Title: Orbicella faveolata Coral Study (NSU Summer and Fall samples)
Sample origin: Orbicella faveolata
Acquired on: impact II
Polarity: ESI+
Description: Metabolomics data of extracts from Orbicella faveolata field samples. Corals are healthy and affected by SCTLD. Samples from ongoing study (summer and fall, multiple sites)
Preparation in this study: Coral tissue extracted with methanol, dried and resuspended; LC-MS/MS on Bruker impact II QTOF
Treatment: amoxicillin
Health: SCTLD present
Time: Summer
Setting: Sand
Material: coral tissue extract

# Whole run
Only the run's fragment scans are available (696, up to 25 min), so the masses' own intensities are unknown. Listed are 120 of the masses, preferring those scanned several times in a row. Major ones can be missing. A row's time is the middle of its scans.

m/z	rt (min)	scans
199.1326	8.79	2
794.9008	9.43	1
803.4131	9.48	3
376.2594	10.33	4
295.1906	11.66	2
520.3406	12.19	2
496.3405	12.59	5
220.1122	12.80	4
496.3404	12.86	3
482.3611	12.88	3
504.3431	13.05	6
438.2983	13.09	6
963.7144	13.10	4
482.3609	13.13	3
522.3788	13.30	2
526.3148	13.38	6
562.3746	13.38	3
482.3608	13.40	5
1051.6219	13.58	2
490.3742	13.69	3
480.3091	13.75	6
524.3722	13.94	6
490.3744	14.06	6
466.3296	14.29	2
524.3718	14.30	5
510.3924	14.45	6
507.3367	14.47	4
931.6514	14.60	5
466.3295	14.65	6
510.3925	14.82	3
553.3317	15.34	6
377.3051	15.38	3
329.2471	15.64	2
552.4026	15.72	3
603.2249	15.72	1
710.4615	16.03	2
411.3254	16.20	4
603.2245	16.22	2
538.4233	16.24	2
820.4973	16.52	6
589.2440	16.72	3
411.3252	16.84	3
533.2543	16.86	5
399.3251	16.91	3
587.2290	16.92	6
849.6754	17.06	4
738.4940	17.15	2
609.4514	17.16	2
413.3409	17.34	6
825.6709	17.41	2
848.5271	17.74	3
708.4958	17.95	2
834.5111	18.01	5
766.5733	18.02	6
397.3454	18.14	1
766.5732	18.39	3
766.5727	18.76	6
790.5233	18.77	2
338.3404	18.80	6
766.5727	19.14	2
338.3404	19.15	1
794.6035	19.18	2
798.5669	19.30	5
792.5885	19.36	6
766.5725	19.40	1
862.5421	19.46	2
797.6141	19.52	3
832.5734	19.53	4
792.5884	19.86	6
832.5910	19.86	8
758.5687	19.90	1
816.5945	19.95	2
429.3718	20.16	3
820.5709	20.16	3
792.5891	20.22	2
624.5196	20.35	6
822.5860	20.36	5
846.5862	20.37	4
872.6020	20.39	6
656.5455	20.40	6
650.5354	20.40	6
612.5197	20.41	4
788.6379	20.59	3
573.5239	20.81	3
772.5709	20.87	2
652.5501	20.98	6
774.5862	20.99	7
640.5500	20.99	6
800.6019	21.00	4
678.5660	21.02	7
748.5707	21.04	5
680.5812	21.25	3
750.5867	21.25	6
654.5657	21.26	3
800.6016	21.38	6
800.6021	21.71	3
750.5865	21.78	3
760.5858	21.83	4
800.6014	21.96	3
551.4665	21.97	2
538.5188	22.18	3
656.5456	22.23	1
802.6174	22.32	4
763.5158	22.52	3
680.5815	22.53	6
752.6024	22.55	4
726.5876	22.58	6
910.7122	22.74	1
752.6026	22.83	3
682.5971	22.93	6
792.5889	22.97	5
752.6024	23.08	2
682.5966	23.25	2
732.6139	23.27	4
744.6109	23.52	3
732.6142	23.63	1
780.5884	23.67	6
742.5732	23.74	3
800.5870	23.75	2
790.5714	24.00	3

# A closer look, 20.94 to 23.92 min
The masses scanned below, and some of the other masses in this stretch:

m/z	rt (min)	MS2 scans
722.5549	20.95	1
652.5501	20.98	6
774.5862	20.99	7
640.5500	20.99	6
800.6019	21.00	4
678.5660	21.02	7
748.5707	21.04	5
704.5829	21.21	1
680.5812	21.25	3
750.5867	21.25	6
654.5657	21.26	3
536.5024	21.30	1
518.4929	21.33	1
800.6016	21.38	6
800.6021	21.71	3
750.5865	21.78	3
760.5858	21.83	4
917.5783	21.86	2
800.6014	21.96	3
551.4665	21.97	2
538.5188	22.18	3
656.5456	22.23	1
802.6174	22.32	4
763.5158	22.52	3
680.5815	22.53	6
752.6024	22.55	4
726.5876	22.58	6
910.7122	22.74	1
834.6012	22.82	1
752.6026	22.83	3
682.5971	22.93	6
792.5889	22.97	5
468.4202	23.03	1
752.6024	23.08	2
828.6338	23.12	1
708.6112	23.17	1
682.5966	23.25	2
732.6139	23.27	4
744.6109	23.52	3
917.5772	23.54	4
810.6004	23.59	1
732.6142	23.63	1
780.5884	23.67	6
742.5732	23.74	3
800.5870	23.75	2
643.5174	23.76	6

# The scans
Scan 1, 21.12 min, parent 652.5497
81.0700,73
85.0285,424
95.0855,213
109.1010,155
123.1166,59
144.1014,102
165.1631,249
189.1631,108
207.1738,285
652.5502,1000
Likely formula C39H74NO6 ([M]+, ion C39H74NO6+). A better scan would help confirm this. (p = 0.75)

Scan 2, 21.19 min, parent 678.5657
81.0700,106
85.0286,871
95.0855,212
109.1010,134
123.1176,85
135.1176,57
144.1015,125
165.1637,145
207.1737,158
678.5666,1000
Likely formula C41H76NO6 ([M]+, ion C41H76NO6+). A better scan would help confirm this. (p = 0.73)

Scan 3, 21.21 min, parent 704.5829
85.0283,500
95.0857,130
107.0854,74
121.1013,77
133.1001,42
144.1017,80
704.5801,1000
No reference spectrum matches. Candidate ion formulas, none certain: C43H78NO6+ 0.66. Small ions: 121.1013 C9H13+, 107.0854 C8H11+, 95.0857 C7H11+, 85.0283 C4H5O2+.

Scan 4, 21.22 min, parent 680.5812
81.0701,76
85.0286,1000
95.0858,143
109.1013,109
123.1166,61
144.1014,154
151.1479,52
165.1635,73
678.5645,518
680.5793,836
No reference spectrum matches. Candidate ion formulas, none certain: C41H78NO6+ 0.72. Small ions: 165.1635 C12H21+, 109.1013 C8H13+, 95.0858 C7H11+, 85.0286 C4H5O2+, 81.0701 C6H9+.

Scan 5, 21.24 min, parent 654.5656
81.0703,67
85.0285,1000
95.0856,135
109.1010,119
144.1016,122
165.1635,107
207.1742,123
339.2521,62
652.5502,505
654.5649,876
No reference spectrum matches. Candidate ion formulas, none certain: C39H76NO6+ 0.72. Small ions: 165.1635 C12H21+, 109.1010 C8H13+, 95.0856 C7H11+, 85.0285 C4H5O2+, 81.0703 C6H9+.

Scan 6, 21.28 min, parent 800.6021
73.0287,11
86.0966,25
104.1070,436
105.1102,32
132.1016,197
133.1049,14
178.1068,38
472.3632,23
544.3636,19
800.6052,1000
Ion formula probably C48H82NO8+.

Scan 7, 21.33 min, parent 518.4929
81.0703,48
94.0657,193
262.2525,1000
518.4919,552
A weak lead: Cer 34:2;O2, C34H65NO3, [M+H-H2O]+. (p = 0.60)

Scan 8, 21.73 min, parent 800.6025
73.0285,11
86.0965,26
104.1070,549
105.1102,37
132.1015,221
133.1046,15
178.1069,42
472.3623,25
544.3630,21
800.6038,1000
Ion formula probably C48H82NO8+.

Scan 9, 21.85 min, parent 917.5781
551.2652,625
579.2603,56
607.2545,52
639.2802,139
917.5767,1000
[M+H]+ of C56H76N4O7; a weak lead is C=Cc1c(C)c2cc3nc(c4c5nc(cc6[nH]c(cc1[nH]2)c(C)c6CC)C(C)=C5C(=O)OC4(OC)C(=O)OC)C(CCC(=O)OCC=C(C)CCCC(C)CCCC(C)CCCC(C)C)C3C or something close to it. A better scan would help confirm this. (p = 0.58)

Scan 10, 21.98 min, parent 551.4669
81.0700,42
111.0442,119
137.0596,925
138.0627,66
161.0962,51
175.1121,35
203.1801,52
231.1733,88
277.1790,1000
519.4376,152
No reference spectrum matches. Candidate ion formulas, none certain: C34H63O5+ 0.85.

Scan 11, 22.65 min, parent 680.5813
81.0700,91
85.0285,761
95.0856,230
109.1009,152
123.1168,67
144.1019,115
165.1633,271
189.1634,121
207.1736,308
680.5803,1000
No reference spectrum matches. Candidate ion formulas, none certain: C41H78NO6+ 0.74. Small ions: 123.1168 C9H15+, 109.1009 C8H13+, 95.0856 C7H11+, 85.0285 C4H5O2+, 81.0700 C6H9+.

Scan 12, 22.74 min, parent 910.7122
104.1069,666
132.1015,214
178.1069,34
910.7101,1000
Ion formula probably C56H96NO8+.

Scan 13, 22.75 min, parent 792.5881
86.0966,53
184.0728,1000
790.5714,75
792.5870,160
Likely formula C46H82NO7P ([M+H]+, ion C46H83NO7P+). (p = 0.90) Likely class: Glycerophospholipids.

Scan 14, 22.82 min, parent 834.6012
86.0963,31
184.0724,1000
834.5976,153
Likely the lipid PC 40:6 (C48H84NO8P, [M+H]+). (p = 0.84)

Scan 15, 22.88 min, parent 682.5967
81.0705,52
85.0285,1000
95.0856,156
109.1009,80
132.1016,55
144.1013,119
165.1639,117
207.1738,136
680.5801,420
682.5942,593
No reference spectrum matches. Candidate ion formulas, none certain: C41H80NO6+ 0.88. Small ions: 165.1639 C12H21+, 109.1009 C8H13+, 95.0856 C7H11+, 85.0285 C4H5O2+, 81.0705 C6H9+.

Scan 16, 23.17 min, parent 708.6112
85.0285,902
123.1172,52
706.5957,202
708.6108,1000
Ion formula probably C43H82NO6+. (p = 0.72)

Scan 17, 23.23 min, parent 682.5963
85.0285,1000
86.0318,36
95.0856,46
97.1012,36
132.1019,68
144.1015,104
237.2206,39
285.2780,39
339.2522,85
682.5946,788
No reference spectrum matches. Candidate ion formulas, none certain: C41H80NO6+ 0.76. Small ions: 85.0285 C4H5O2+.

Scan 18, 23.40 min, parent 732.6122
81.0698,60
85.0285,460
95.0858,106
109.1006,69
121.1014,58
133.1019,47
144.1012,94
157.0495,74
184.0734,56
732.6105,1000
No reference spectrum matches. Candidate ion formulas, none certain: C45H82NO6+ 0.66. Small ions: 133.1019 C10H13+, 121.1014 C9H13+, 95.0858 C7H11+, 85.0285 C4H5O2+, 81.0698 C6H9+.

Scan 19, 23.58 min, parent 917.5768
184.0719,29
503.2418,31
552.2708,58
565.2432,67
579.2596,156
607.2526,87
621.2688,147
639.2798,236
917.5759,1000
Likely formula C56H76N4O7 ([M+H]+, ion C56H77N4O7+). (p = 0.73). Likely class: Tetrapyrroles and derivatives. A better scan would help confirm this.
Ranked candidates for C56H76N4O7 [M+H]+: C=Cc1c(C)c2cc3nc(c4c5nc(cc6[nH]c(cc1[nH]2)c(C)c6CC)C(C)=C5C(=O)OC4(OC)C(=O)OC)C(CCC(=O)OCC=C(C)CCCC(C)CCCC(C)CCCC(C)C)C3C: 29%; C=Cc1c2[nH]c(c1C)C=C1N=C(C(=C(O)C(=O)OC)C3=NC(=CC4=NC(=C2)C(C)=C4CC)C(C)=C3C(=O)OC)C(CCC(=O)OCC=C(C)CCCC(C)CCCC(C)CCCC(C)C)C1C: 20%; other: 51%

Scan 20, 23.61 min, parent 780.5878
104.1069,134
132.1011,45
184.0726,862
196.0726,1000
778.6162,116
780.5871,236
Ion formula probably C45H83NO7P+. (p = 0.65)

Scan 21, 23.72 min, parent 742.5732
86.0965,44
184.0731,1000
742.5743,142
Likely formula C42H80NO7P ([M+H]+, ion C42H81NO7P+). (p = 0.83) Likely class: Glycerophospholipids.

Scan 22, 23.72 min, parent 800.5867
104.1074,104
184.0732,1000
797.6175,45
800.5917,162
A weak lead: PC 36:3;O, C44H82NO9P, [M+H]+. (p = 0.64)

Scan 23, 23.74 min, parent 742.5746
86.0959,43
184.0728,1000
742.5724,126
Likely formula C42H80NO7P ([M+H]+, ion C42H81NO7P+). (p = 0.83) Likely class: Glycerophospholipids.

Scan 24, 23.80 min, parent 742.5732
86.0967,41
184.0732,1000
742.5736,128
Likely formula C42H80NO7P ([M+H]+, ion C42H81NO7P+). (p = 0.83) Likely class: Glycerophospholipids.

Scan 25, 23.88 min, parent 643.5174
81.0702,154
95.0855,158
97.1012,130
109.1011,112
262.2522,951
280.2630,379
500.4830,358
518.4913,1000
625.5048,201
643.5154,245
Likely formula C36H71N2O5P ([M+H]+, ion C36H72N2O5P+). (p = 0.73).
Ranked candidates for C36H71N2O5P [M+H]+: CCCCCCCCCC=CCCC=CC(O)C(COP(=O)(O)CCN)NC(=O)CCCCCCCCCCCCCCC: 35%; other: 65%

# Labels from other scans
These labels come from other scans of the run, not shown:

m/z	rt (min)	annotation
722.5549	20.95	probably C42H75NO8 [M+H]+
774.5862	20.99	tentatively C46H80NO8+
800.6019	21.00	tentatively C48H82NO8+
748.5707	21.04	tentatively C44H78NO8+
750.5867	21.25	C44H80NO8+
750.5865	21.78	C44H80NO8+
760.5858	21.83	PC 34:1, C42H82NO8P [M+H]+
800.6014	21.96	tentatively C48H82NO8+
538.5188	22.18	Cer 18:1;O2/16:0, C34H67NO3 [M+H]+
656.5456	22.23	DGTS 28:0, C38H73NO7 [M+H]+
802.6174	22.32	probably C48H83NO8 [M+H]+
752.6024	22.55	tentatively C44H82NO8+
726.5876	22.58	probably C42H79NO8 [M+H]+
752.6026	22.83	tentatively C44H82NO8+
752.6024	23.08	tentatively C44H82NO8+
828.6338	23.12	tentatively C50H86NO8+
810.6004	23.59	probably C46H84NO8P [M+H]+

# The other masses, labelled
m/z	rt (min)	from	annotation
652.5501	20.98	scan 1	probably C39H74NO6 [M]+
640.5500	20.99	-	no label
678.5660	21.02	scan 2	probably C41H76NO6 [M]+
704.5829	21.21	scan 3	no label
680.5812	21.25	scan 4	no label
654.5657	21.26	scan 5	no label
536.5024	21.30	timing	probably [M+H]+ of the molecule that gives 518.4929 (tentatively Cer 34:2;O2)
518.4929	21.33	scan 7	tentatively Cer 34:2;O2, C34H65NO3 [M+H-H2O]+
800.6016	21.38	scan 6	tentatively C48H82NO8+
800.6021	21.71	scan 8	tentatively C48H82NO8+
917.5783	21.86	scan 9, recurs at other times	tentatively C=Cc1c(C)c2cc3nc(c4c5nc(cc6[nH]c(cc1[nH]2)c(C)c6CC)C(C)=C5C(=O)OC4(OC)C(=O)OC)C(CCC(=O)OCC=C(C)CCCC(C)CCCC(C)CCCC(C)C)C3C or an isomer, C56H76N4O7 [M+H]+ (perhaps background, or a peak's tail)
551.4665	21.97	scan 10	no label
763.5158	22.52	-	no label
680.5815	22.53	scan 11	no label
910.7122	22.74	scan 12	tentatively C56H96NO8+
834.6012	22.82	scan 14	likely PC 40:6, C48H84NO8P [M+H]+
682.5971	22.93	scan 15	no label
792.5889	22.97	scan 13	probably C46H82NO7P [M+H]+
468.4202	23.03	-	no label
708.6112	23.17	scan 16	tentatively C43H82NO6+
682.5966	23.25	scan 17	no label
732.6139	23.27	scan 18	no label
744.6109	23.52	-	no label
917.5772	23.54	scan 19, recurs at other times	probably C56H76N4O7 [M+H]+ (perhaps background, or a peak's tail)
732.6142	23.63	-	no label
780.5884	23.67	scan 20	tentatively C45H83NO7P+
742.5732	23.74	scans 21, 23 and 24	probably C42H80NO7P [M+H]+
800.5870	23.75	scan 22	tentatively PC 36:3;O, C44H82NO9P [M+H]+
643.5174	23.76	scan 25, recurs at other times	probably C36H71N2O5P [M+H]+ (perhaps background, or a peak's tail)

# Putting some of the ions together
- At 21.33 min, 2 masses probably come from one molecule, tentatively Cer 34:2;O2 (C34H65NO3): 518.4929 [M+H-H2O]+ and 536.5024 [M+H]+.